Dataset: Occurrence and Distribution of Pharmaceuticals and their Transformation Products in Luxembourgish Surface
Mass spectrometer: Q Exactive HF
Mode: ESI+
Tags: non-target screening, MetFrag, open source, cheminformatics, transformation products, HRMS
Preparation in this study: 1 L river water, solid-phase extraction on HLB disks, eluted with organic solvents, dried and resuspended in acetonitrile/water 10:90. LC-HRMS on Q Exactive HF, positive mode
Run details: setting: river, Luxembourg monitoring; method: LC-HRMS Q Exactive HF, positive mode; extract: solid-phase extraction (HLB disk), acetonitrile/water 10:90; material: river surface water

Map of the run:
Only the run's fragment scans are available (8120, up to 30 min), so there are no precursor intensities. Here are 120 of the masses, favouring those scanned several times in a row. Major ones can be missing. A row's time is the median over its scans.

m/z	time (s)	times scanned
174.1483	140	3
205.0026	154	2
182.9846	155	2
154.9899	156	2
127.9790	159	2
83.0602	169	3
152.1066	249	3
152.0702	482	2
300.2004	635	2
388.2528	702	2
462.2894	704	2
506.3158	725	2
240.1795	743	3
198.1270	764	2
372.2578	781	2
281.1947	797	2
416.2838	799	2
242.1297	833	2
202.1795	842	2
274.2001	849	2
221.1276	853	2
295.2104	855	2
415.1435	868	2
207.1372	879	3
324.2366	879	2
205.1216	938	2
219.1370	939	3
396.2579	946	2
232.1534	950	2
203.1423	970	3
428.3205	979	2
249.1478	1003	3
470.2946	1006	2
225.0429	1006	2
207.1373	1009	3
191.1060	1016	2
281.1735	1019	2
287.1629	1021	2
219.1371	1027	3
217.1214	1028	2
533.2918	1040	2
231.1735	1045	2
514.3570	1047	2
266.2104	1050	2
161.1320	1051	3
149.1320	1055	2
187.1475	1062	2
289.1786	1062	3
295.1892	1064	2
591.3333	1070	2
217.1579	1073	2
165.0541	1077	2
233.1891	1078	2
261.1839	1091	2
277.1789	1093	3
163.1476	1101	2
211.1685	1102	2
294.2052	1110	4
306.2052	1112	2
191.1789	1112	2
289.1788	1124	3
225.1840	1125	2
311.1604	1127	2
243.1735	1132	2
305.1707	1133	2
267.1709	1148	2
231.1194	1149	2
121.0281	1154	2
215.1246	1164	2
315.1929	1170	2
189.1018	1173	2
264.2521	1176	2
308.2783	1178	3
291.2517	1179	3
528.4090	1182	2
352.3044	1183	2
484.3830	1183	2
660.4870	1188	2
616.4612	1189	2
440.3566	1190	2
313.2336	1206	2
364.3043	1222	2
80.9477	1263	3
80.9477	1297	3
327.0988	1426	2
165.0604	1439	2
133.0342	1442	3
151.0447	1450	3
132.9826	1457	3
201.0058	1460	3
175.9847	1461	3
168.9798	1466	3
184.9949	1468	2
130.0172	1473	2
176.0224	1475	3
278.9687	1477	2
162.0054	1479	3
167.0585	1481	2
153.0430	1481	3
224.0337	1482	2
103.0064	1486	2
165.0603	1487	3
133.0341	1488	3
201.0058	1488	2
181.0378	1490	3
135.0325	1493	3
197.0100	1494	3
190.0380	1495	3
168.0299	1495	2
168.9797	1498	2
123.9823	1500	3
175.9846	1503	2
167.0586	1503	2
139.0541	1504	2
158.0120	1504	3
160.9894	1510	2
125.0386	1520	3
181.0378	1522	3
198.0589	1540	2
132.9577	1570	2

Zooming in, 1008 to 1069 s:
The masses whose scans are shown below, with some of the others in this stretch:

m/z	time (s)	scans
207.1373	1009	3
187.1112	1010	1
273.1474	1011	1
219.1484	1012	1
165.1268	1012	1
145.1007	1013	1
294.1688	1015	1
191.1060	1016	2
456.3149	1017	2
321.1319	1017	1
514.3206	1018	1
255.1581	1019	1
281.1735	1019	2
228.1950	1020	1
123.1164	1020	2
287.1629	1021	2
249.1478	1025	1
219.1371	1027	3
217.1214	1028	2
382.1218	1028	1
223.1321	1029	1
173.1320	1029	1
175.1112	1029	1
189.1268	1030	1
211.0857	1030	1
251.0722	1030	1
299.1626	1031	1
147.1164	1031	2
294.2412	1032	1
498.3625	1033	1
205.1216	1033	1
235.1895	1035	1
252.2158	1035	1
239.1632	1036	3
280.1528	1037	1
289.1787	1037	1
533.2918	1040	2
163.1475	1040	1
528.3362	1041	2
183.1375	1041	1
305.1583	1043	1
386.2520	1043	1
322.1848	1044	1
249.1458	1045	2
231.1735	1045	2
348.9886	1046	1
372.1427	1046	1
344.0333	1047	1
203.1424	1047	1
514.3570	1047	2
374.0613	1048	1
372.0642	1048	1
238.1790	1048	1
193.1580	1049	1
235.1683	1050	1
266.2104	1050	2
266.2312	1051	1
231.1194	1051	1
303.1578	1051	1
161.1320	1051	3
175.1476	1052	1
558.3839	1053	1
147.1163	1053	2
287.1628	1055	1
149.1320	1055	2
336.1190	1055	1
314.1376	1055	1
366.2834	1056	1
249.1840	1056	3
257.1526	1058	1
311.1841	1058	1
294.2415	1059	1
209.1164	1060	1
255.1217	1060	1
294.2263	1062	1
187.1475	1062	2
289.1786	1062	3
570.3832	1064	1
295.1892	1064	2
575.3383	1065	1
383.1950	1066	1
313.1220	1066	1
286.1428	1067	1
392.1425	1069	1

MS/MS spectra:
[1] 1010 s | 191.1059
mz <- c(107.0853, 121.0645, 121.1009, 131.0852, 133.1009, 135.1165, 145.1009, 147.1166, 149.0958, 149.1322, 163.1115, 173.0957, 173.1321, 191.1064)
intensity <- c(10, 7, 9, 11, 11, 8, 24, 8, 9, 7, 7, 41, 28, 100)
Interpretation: The ion is C12H15O2+. (p = 1.00).
Peak assignments: 107.0853: C8H11+; 121.0645: C8H9O+; 121.1009: C9H13+; 131.0852: C10H11+; 133.1009: C10H13+; 135.1165: C10H15+; 145.1009: C11H13+; 147.1166: C11H15+; 149.0958: C10H13O+; 163.1115: C11H15O+; 173.0957: C12H13O+; 191.1064: C12H15O2+ precursor

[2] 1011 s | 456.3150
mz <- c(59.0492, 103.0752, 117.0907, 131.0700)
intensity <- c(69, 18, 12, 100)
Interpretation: C21H46NO9+; most likely C21H42O9 as [M+NH4]+. No structure assigned. (p = 0.99). Class: Organooxygen compounds.
Candidates for C21H42O9 [M+NH4]+, with the chance of each: 0.15 CC(O)COC(C)COC(C)COC(C)COC(C)COC(C)COC(C)C(=O)O (in silico); 0.05 CC(O)COC(C)COC(C)COC(C)COC(C)COC(C)COCCC(=O)O; 0.80 none of these
Peak assignments: 59.0492: C3H7O+; 103.0752: C5H11O2+; 117.0907: C6H13O2+; 131.0700: C6H11O3+

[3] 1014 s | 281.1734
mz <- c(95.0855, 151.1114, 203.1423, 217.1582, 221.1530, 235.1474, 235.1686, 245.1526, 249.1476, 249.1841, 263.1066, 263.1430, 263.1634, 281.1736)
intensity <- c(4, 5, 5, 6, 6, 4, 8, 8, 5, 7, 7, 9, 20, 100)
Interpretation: The ion is C16H25O4+. (p = 1.00).
Peak assignments: 95.0855: C7H11+; 151.1114: C10H15O+; 203.1423: C14H19O+; 217.1582: C15H21O+; 221.1530: C14H21O2+; 235.1686: C15H23O2+; 245.1526: C16H21O2+; 249.1476: C15H21O3+; 263.1634: C16H23O3+; 281.1736: C16H25O4+ precursor

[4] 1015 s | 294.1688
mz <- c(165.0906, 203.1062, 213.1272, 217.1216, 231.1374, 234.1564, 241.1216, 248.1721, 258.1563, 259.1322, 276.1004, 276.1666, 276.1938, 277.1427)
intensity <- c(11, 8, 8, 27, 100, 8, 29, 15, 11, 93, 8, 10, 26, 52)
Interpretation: C16H24NO4+; most likely C16H20O4 as [M+NH4]+. No structure assigned. (p = 0.91).
Candidates for C16H20O4 [M+NH4]+, with the chance of each: 0.10 CC1=C(C)C(=O)C(CCC2(C)CCC(=O)O2)=C(C)C1=O; 0.90 none of these
Peak assignments: 165.0906: C10H13O2+; 203.1062: C13H15O2+; 213.1272: C15H17O+; 217.1216: C14H17O2+; 231.1374: C15H19O2+; 241.1216: C16H17O2+; 259.1322: C16H19O3+; 277.1427: C16H21O4+

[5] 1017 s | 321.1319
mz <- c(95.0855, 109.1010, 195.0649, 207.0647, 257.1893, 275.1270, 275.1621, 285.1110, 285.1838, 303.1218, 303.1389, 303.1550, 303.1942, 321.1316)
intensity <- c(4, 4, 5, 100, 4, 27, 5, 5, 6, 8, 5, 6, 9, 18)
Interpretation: mycophenolic acid, COc1c(C)c2c(c(O)c1CC=C(C)CCC(=O)O)C(=O)OC2 or a close isomer (C17H20O6, [M+H]+). (p = 0.96).
Candidates for C17H20O6 [M+H]+, with the chance of each: 0.21 mycophenolic acid, COc1c(C)c2c(c(O)c1CC=C(C)CCC(=O)O)C(=O)OC2; 0.04 COc1c(C)c2c(c(O)c1CCC1(C)CCC(=O)O1)C(=O)OC2; 0.04 COc1c(C)c2c(c(O)c1CC=C(C)CCC(=O)O)CC(=O)O2; 0.03 COc1c(C)c2c(c(O)c1CC=CCCCC(=O)O)C(=O)OC2; 0.68 none of these
Peak assignments: 95.0855: C7H11+; 109.1010: C8H13+; 195.0649: C10H11O4+; 207.0647: C11H11O4+; 275.1270: C16H19O4+; 285.1110: C17H17O4+; 303.1218: C17H19O5+; 321.1316: C17H21O6+ precursor

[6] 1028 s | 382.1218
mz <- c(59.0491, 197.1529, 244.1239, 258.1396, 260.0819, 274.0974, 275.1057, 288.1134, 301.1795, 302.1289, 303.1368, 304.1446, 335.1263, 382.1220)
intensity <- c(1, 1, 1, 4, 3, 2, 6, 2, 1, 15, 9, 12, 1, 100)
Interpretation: Tentatively COC(=O)c1c(-c2ccc(F)cc2)nc(N(C)S(C)(=O)=O)nc1C(C)C or a related isomer (C17H20FN3O4S, [M+H]+). (p = 0.51).
Candidates for C17H20FN3O4S [M+H]+, with the chance of each: 0.36 COC(=O)c1c(-c2ccc(F)cc2)nc(N(C)S(C)(=O)=O)nc1C(C)C; 0.64 none of these
Peak assignments: 59.0491: C3H7O+; 244.1239: C14H15FN3+; 258.1396: C15H17FN3+; 288.1134: C15H15FN3O2+; 302.1289: C16H17FN3O2+; 303.1368: C16H18FN3O2+•; 304.1446: C16H19FN3O2+; 382.1220: C17H21FN3O4S+ precursor

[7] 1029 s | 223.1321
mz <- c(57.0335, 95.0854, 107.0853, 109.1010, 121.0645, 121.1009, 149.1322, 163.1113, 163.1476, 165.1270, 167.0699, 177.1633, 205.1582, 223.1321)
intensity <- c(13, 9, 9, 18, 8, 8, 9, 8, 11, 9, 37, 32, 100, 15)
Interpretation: The ion is C13H19O3+.

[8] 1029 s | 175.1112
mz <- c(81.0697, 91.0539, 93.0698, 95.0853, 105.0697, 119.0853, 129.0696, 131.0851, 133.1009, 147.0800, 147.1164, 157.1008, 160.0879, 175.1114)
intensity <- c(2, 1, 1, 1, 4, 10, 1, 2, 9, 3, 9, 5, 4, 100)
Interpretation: The ion is C12H15O+. (p = 1.00).
Peak assignments: 81.0697: C6H9+; 91.0539: C7H7+; 93.0698: C7H9+; 95.0853: C7H11+; 105.0697: C8H9+; 119.0853: C9H11+; 129.0696: C10H9+; 131.0851: C10H11+; 133.1009: C10H13+; 147.0800: C10H11O+; 147.1164: C11H15+; 157.1008: C12H13+; 160.0879: C11H12O+•; 175.1114: C12H15O+ precursor

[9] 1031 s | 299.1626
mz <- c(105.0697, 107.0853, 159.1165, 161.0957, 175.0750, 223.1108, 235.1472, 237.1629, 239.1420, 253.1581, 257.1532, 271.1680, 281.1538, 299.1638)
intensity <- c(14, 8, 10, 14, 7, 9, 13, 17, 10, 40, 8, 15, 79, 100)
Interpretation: The ion is C19H23O3+. (p = 1.00).
Peak assignments: 105.0697: C8H9+; 107.0853: C8H11+; 159.1165: C12H15+; 161.0957: C11H13O+; 175.0750: C11H11O2+; 223.1108: C16H15O+; 235.1472: C18H19+; 237.1629: C18H21+; 239.1420: C17H19O+; 253.1581: C18H21O+; 257.1532: C17H21O2+; 271.1680: C18H23O2+; 281.1538: C19H21O2+; 299.1638: C19H23O3+ precursor

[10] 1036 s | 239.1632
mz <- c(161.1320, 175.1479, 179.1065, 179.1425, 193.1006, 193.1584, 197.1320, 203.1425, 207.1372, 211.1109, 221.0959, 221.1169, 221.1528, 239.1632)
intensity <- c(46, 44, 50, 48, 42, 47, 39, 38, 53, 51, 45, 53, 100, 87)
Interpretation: The ion is C14H23O3+. (p = 0.99).
Peak assignments: 161.1320: C12H17+; 175.1479: C13H19+; 179.1065: C11H15O2+; 179.1425: C12H19O+; 193.1584: C13H21O+; 203.1425: C14H19O+; 207.1372: C13H19O2+; 221.1528: C14H21O2+; 239.1632: C14H23O3+ precursor

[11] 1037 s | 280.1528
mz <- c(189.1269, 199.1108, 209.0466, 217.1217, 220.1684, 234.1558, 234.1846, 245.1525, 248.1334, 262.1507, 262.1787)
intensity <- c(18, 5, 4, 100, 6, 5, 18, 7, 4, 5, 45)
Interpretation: Tentative composition C15H22NO4+. (p = 0.65).
Peak assignments: 189.1269: C13H17O+; 199.1108: C14H15O+; 217.1217: C14H17O2+

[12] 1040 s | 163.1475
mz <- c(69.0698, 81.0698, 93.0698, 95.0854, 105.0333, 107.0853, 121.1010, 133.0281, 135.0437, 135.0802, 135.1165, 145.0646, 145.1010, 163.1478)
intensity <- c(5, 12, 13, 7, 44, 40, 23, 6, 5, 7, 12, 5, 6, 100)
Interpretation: The ion is C12H19+. (p = 1.00).
Peak assignments: 69.0698: C5H9+; 81.0698: C6H9+; 93.0698: C7H9+; 95.0854: C7H11+; 107.0853: C8H11+; 121.1010: C9H13+; 135.1165: C10H15+; 163.1478: C12H19+ precursor

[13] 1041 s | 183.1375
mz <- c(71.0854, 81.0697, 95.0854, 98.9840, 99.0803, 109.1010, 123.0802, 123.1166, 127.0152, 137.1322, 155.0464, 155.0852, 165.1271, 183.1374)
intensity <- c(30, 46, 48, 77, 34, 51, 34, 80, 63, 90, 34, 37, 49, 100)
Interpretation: C11H19O2+; most likely C11H18O2 as [M+H]+. No structure assigned. (p = 0.82).
Candidates for C11H18O2 [M+H]+, with the chance of each: 0.15 6-(3-hexenyl)tetrahydro-2H-pyran-2-one, CCC=CCCC1CCCC(=O)O1; 0.06 4-Hydroxy-4-methyl-7-decenoic acid gamma-lactone, CCC=CCCC1(C)CCC(=O)O1; 0.79 none of these
Peak assignments: 71.0854: C5H11+; 81.0697: C6H9+; 95.0854: C7H11+; 99.0803: C6H11O+; 109.1010: C8H13+; 123.0802: C8H11O+; 123.1166: C9H15+; 137.1322: C10H17+; 165.1271: C11H17O+; 183.1374: C11H19O2+ precursor

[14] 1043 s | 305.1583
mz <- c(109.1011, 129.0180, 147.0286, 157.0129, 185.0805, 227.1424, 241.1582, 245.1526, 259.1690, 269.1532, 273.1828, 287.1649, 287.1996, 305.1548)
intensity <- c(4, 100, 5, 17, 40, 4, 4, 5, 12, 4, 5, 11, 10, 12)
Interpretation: Tentatively 1,3-Dibutyl citrate, CCCCOC(=O)CC(O)(CC(=O)OCCCC)C(=O)O or a related isomer (C14H24O7, [M+H]+). (p = 0.50). Class: Carboxylic acids and derivatives.
Peak assignments: 109.1011: C8H13+; 129.0180: C5H5O4+; 147.0286: C5H7O5+; 157.0129: C6H5O5+; 185.0805: C9H13O4+

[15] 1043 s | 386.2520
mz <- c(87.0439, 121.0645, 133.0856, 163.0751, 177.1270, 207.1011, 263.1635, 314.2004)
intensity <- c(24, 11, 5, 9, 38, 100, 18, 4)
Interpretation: Likely Cc1cc(CCC(=O)OCCOCCOCCO)cc(C(C)(C)C)c1O (C20H32O6, [M+NH4]+). (p = 0.79). Class: Benzene and substituted derivatives.
Candidates for C20H32O6 [M+NH4]+, with the chance of each: 0.79 Cc1cc(CCC(=O)OCCOCCOCCO)cc(C(C)(C)C)c1O; 0.21 none of these
Peak assignments: 87.0439: C4H7O2+; 121.0645: C8H9O+; 133.0856: C6H13O3+ from *CCOCCOCCO; 163.0751: C10H11O2+; 177.1270: C12H17O+ from *Cc1cc(C)c(O)c(C(C)(C)C)c1; 207.1011: C12H15O3+

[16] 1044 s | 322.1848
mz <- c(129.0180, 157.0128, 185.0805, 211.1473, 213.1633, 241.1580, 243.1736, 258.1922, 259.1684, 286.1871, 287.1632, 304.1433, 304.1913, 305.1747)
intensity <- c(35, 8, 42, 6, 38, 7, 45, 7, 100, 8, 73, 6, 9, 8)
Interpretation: Appears at about the same time as scan 14, and the two masses fit one molecule, C14H24O7, as [M+H]+ there and [M+NH4]+ here. The ion is then C14H28NO7+.

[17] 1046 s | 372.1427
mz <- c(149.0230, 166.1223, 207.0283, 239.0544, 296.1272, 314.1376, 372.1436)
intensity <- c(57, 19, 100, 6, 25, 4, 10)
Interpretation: The ion is C20H22NO6+. (p = 0.97). Class: Benzene and substituted derivatives.
Peak assignments: 149.0230: C8H5O3+; 166.1223: C10H16NO+; 207.0283: C10H7O5+; 239.0544: C11H11O6+; 296.1272: C18H18NO3+; 314.1376: C18H20NO4+; 372.1436: C20H22NO6+ precursor

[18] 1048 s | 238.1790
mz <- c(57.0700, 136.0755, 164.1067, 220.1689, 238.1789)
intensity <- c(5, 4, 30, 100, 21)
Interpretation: C14H24NO2+; most likely C14H23NO2 as [M+H]+. No structure assigned. (p = 0.99).
Peak assignments: 57.0700: C4H9+; 136.0755: C8H10NO+; 164.1067: C10H14NO+; 220.1689: C14H22NO+; 238.1789: C14H24NO2+ precursor

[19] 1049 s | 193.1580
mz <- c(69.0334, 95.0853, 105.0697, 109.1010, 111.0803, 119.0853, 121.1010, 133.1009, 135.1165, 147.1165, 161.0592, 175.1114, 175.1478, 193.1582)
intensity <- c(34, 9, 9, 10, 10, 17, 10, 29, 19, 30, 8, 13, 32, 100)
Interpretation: The ion is C13H21O+. (p = 1.00).
Peak assignments: 69.0334: C4H5O+; 95.0853: C7H11+; 105.0697: C8H9+; 109.1010: C8H13+; 111.0803: C7H11O+; 119.0853: C9H11+; 121.1010: C9H13+; 133.1009: C10H13+; 135.1165: C10H15+; 147.1165: C11H15+; 175.1478: C13H19+; 193.1582: C13H21O+ precursor

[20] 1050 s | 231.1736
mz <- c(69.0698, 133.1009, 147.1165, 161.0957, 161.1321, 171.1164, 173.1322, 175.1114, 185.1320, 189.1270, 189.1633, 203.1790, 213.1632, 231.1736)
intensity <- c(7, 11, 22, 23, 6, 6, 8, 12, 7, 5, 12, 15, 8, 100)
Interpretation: The ion is C16H23O+. (p = 1.00).
Peak assignments: 69.0698: C5H9+; 133.1009: C10H13+; 147.1165: C11H15+; 161.0957: C11H13O+; 161.1321: C12H17+; 171.1164: C13H15+; 173.1322: C13H17+; 175.1114: C12H15O+; 185.1320: C14H17+; 189.1270: C13H17O+; 189.1633: C14H21+; 203.1790: C15H23+; 213.1632: C16H21+; 231.1736: C16H23O+ precursor

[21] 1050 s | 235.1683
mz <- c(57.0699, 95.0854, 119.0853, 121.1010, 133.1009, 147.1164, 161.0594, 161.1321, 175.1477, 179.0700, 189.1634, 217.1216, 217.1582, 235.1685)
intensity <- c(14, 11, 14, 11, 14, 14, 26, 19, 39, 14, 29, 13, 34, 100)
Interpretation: Level 4: C15H23O2+.
Peak assignments: 57.0699: C4H9+; 95.0854: C7H11+; 119.0853: C9H11+; 121.1010: C9H13+; 133.1009: C10H13+; 147.1164: C11H15+; 161.1321: C12H17+; 175.1477: C13H19+; 189.1634: C14H21+; 217.1582: C15H21O+; 235.1685: C15H23O2+ precursor

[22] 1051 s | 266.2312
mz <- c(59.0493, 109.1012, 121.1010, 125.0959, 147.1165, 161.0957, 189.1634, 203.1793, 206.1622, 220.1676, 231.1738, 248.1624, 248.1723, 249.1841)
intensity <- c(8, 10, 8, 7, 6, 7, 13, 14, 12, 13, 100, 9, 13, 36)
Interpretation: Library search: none. No formula scored well. Small ions: 59.0493 C3H7O+.

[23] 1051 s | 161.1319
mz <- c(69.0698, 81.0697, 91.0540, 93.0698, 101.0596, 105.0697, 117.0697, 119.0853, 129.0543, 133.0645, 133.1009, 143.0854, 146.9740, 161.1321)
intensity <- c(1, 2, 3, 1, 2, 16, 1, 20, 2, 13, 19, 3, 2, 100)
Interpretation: The ion is C12H17+. (p = 1.00).
Candidates for C12H18O [M+H-H2O]+, with the chance of each: 0.06 1-ethenyl-2-methyl-5-prop-1-en-2-ylcyclohex-2-en-1-ol, C=CC1(O)CC(C(=C)C)CC=C1C; 0.04 3-(6,6-dimethyl-2-bicyclo[3.1.1]hept-2-enyl)prop-2-en-1-ol, CC1(C)C2CC=C(C=CCO)C1C2; 0.90 none of these
Peak assignments: 69.0698: C5H9+; 81.0697: C6H9+; 91.0540: C7H7+; 93.0698: C7H9+; 105.0697: C8H9+; 117.0697: C9H9+; 119.0853: C9H11+; 133.1009: C10H13+; 161.1321: C12H17+ precursor

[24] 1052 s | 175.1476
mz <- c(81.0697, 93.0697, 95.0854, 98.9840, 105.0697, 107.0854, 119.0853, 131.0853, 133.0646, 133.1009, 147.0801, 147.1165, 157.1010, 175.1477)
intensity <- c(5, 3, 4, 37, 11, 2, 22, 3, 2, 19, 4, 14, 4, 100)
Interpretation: The ion is C13H19+. (p = 0.98).
Candidates for C13H20O [M+H-H2O]+, with the chance of each: 0.10 Ionone, CC(=O)C=CC1C(C)=CCCC1(C)C; 0.06 2,4,7-Tridecatrienal, CCCCCC=CCC=CC=CC=O; 0.04 CCC=CC=CC=CC=CC(O)CC (in silico); 0.04 6-prop-1-en-2-yl-2,3,4,4a,5,6,7,8-octahydronaphthalen-2-ol, C=C(C)C1CCC2=CC(O)CCC2C1; 0.03 C=CC=CCC(O)C=CC=CCCC (in silico); 0.73 none of these
Peak assignments: 81.0697: C6H9+; 93.0697: C7H9+; 95.0854: C7H11+; 105.0697: C8H9+; 107.0854: C8H11+; 119.0853: C9H11+; 131.0853: C10H11+; 133.1009: C10H13+; 147.1165: C11H15+; 175.1477: C13H19+ precursor

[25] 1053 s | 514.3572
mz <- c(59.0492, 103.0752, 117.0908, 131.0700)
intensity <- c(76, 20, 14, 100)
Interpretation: C24H52NO10+; most likely C24H48O10 as [M+NH4]+. No structure assigned. (p = 0.98).
Candidates for C24H48O10 [M+NH4]+, with the chance of each: 0.16 CC(O)COC(C)COC(C)COC(C)COC(C)COC(C)COC(C)COC(C)C(=O)O (in silico); 0.08 CC(O)COC(C)COC(C)COC(C)C(=O)OC(C)COC(C)COC(C)COC(C)CO; 0.04 CC(O)COC(C)COC(C)COC(C)COC(C)COC(C)COC(C)COCCC(=O)O; 0.72 none of these
Peak assignments: 59.0492: C3H7O+; 103.0752: C5H11O2+; 117.0908: C6H13O2+; 131.0700: C6H11O3+

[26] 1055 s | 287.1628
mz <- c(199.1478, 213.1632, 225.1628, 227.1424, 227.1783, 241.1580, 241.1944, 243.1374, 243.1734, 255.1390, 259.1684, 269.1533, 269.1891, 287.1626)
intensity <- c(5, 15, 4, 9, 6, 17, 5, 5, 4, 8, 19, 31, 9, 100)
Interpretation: The ion is C18H23O3+. (p = 1.00).
Peak assignments: 199.1478: C15H19+; 213.1632: C16H21+; 225.1628: C17H21+; 227.1424: C16H19O+; 241.1580: C17H21O+; 243.1374: C16H19O2+; 243.1734: C17H23O+; 255.1390: C17H19O2+; 259.1684: C17H23O2+; 269.1533: C18H21O2+; 287.1626: C18H23O3+ precursor

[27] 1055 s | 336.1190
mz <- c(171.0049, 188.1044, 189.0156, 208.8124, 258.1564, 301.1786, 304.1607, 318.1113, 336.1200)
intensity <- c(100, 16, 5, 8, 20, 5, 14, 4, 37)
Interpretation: Best structure, with high confidence: 2-[4-(Diethylamino)-2-hydroxybenzoyl]benzoic acid, CCN(CC)c1ccc(C(=O)c2ccccc2C(=O)O)c(O)c1 (C18H19NO4, [M+Na]+). (p = 0.92). Class: Benzene and substituted derivatives. This ion alone may not settle the call.
Peak assignments: 188.1044: C10H15NNaO+; 189.0156: C8H6NaO4+; 318.1113: C18H17NNaO3+; 336.1200: C18H19NNaO4+ precursor

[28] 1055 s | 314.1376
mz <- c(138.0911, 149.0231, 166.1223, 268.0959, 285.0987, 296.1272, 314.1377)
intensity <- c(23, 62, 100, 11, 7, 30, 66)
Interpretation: Appears at about the same time as scan 27, and together they fit one molecule, C18H19NO4, as [M+Na]+ there and [M+H]+ here. C18H19NO4, seen as [M+H]+. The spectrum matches 2-[4-(Diethylamino)-2-hydroxybenzoyl]benzoic acid, CCN(CC)c1ccc(C(=O)c2ccccc2C(=O)O)c(O)c1 (MSI level 2).
Peak assignments: 138.0911: C8H12NO+; 149.0231: C8H5O3+ from *C(=O)c1ccccc1C(=O)O; 166.1223: C10H16NO+ from *c1ccc(N(CC)CC)cc1O; 268.0959: C16H14NO3+; 296.1272: C18H18NO3+; 314.1377: C18H20NO4+ precursor

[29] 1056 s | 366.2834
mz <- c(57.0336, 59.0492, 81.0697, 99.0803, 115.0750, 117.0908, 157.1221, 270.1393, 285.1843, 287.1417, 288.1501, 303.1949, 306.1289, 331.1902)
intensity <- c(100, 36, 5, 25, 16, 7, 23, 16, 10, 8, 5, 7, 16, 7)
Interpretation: C18H40NO6+; most likely C18H36O6 as [M+NH4]+. No structure assigned. (p = 0.95).
Candidates for C18H36O6 [M+NH4]+, with the chance of each: 0.38 C=CCOCC(C)OCC(C)OCC(C)OCC(C)OCC(C)O; 0.17 C=CCOC(C)COC(C)COC(C)COC(C)COC(C)CO; 0.16 CC1COC(C)COC(C)COC(C)COC(C)COC(C)CO1; 0.29 none of these
Peak assignments: 57.0336: C3H5O+; 59.0492: C3H7O+; 81.0697: C6H9+; 99.0803: C6H11O+; 115.0750: C6H11O2+; 117.0908: C6H13O2+; 157.1221: C9H17O2+

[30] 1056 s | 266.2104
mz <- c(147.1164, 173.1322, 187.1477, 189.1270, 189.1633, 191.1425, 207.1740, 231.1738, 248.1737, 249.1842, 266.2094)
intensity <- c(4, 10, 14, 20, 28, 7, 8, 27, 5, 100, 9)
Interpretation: The ion is C16H28NO2+. (p = 0.97).
Peak assignments: 147.1164: C11H15+; 173.1322: C13H17+; 187.1477: C14H19+; 189.1270: C13H17O+; 189.1633: C14H21+; 191.1425: C13H19O+; 207.1740: C14H23O+; 231.1738: C16H23O+; 249.1842: C16H25O2+; 266.2094: C16H28NO2+ precursor

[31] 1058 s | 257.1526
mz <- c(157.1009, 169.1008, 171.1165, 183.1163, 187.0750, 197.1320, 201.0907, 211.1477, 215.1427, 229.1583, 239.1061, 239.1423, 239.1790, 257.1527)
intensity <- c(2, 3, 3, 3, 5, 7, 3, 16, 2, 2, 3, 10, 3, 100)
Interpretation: The ion is C17H21O2+. (p = 0.99).
Peak assignments: 157.1009: C12H13+; 169.1008: C13H13+; 171.1165: C13H15+; 183.1163: C14H15+; 187.0750: C12H11O2+; 197.1320: C15H17+; 201.0907: C13H13O2+; 211.1477: C16H19+; 215.1427: C15H19O+; 229.1583: C16H21O+; 239.1423: C17H19O+; 257.1527: C17H21O2+ precursor

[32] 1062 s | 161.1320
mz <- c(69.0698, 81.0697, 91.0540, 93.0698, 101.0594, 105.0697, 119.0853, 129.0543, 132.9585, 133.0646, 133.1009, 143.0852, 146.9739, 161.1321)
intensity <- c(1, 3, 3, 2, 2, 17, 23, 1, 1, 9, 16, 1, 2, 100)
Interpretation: The ion is C12H17+. (p = 1.00).
Candidates for C12H18O [M+H-H2O]+, with the chance of each: 0.06 1-ethenyl-2-methyl-5-prop-1-en-2-ylcyclohex-2-en-1-ol, C=CC1(O)CC(C(=C)C)CC=C1C; 0.04 3-(6,6-dimethyl-2-bicyclo[3.1.1]hept-2-enyl)prop-2-en-1-ol, CC1(C)C2CC=C(C=CCO)C1C2; 0.90 none of these
Peak assignments: 69.0698: C5H9+; 81.0697: C6H9+; 91.0540: C7H7+; 93.0698: C7H9+; 105.0697: C8H9+; 119.0853: C9H11+; 133.1009: C10H13+; 161.1321: C12H17+ precursor

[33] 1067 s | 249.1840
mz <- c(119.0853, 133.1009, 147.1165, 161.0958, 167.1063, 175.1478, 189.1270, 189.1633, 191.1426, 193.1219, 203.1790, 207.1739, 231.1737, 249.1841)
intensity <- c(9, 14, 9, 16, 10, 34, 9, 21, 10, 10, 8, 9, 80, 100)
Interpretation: C16H25O2+; most likely C16H24O2 as [M+H]+. No structure assigned. (p = 0.79).
Peak assignments: 119.0853: C9H11+; 133.1009: C10H13+; 147.1165: C11H15+; 161.0958: C11H13O+; 167.1063: C10H15O2+; 175.1478: C13H19+; 189.1270: C13H17O+; 189.1633: C14H21+; 191.1426: C13H19O+; 193.1219: C12H17O2+; 203.1790: C15H23+; 207.1739: C14H23O+; 231.1737: C16H23O+; 249.1841: C16H25O2+ precursor

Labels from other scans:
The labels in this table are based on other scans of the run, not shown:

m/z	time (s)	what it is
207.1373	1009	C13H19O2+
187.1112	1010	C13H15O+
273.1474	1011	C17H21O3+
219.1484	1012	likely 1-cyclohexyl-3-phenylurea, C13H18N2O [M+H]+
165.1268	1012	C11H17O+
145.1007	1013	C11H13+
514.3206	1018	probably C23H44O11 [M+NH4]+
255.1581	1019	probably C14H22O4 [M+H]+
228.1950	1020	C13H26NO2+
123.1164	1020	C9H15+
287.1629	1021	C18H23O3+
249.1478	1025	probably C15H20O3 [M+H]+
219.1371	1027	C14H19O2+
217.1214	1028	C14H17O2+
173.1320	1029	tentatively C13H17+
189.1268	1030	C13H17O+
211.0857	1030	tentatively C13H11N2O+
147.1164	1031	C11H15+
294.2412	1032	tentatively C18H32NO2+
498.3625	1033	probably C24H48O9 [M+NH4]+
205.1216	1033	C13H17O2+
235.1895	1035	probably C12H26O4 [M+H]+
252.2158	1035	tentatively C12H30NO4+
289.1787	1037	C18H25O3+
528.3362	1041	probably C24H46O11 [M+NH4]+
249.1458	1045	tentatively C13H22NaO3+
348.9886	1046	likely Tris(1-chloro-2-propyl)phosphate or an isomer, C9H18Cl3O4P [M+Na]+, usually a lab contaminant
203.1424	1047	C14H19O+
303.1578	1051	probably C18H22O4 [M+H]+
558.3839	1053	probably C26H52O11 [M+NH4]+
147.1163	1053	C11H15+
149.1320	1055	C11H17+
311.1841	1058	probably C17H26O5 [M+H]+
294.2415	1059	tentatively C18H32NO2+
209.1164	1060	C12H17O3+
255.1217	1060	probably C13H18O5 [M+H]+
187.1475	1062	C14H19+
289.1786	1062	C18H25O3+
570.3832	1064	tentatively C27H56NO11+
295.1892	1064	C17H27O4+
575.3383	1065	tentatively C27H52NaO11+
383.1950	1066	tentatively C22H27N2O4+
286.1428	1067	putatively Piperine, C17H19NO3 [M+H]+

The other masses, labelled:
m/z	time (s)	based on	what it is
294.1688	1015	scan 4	probably C16H20O4 [M+NH4]+
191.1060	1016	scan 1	C12H15O2+
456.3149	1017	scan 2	probably C21H42O9 [M+NH4]+
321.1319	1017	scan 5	mycophenolic acid or an isomer, C17H20O6 [M+H]+
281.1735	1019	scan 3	C16H25O4+
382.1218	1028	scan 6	tentatively COC(=O)c1c(-c2ccc(F)cc2)nc(N(C)S(C)(=O)=O)nc1C(C)C or an isomer, C17H20FN3O4S [M+H]+
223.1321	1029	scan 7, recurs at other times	probably C13H19O3+ (perhaps background, or a peak's tail)
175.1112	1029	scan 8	C12H15O+
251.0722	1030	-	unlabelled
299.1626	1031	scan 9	C19H23O3+
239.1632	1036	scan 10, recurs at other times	C14H23O3+ (perhaps background, or a peak's tail)
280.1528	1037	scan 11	tentatively C15H22NO4+
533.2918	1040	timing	probably [M+Na]+ of the molecule that gives 528.3362 (C24H46O11)
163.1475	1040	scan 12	C12H19+
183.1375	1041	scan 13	probably C11H18O2 [M+H]+
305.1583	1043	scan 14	tentatively 1,3-Dibutyl citrate or an isomer, C14H24O7 [M+H]+, usually a lab contaminant
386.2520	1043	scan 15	likely Cc1cc(CCC(=O)OCCOCCOCCO)cc(C(C)(C)C)c1O, C20H32O6 [M+NH4]+, usually a lab contaminant
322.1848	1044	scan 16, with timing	probably [M+NH4]+ of the molecule that gives 305.1583 (tentatively 1,3-Dibutyl citrate or an isomer), usually a lab contaminant
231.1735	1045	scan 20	C16H23O+
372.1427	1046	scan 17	C20H22NO6+
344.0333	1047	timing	probably [M+NH4]+ of the molecule that gives 348.9886 (likely Tris(1-chloro-2-propyl)phosphate or an isomer), usually a lab contaminant
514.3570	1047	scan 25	probably C24H48O10 [M+NH4]+
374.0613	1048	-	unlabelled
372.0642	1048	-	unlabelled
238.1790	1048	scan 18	probably C14H23NO2 [M+H]+
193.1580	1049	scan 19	C13H21O+
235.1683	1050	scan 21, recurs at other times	C15H23O2+ (perhaps background, or a peak's tail)
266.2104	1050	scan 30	C16H28NO2+
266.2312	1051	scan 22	unlabelled
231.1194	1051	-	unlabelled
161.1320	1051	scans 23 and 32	C12H17+
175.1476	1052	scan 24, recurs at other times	C13H19+ (perhaps background, or a peak's tail)
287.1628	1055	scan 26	C18H23O3+
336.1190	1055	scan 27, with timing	probably [M+Na]+ of the molecule that gives 314.1376 (C18H19NO4), usually a lab contaminant
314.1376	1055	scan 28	putatively 2-[4-(Diethylamino)-2-hydroxybenzoyl]benzoic acid, C18H19NO4 [M+H]+, usually a lab contaminant
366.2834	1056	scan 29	probably C18H36O6 [M+NH4]+
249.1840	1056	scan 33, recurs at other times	probably C16H24O2 [M+H]+ (perhaps background, or a peak's tail)
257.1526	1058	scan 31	C17H21O2+
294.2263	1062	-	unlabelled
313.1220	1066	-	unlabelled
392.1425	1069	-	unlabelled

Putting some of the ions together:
- At 1041 s, 2 masses probably come from one molecule, C24H46O11: 528.3362 [M+NH4]+ and 533.2918 [M+Na]+.
- At 1043 s, 2 masses probably come from one molecule, tentatively 1,3-Dibutyl citrate or an isomer (C14H24O7), usually a lab contaminant: 305.1583 [M+H]+ and 322.1848 [M+NH4]+.
- At 1046 s, 2 masses probably come from one molecule, likely Tris(1-chloro-2-propyl)phosphate or an isomer (C9H18Cl3O4P), usually a lab contaminant: 348.9886 [M+Na]+ and 344.0333 [M+NH4]+.
- At 1055 s, 2 masses probably come from one molecule, putatively 2-[4-(Diethylamino)-2-hydroxybenzoyl]benzoic acid (C18H19NO4), usually a lab contaminant: 314.1376 [M+H]+ and 336.1190 [M+Na]+.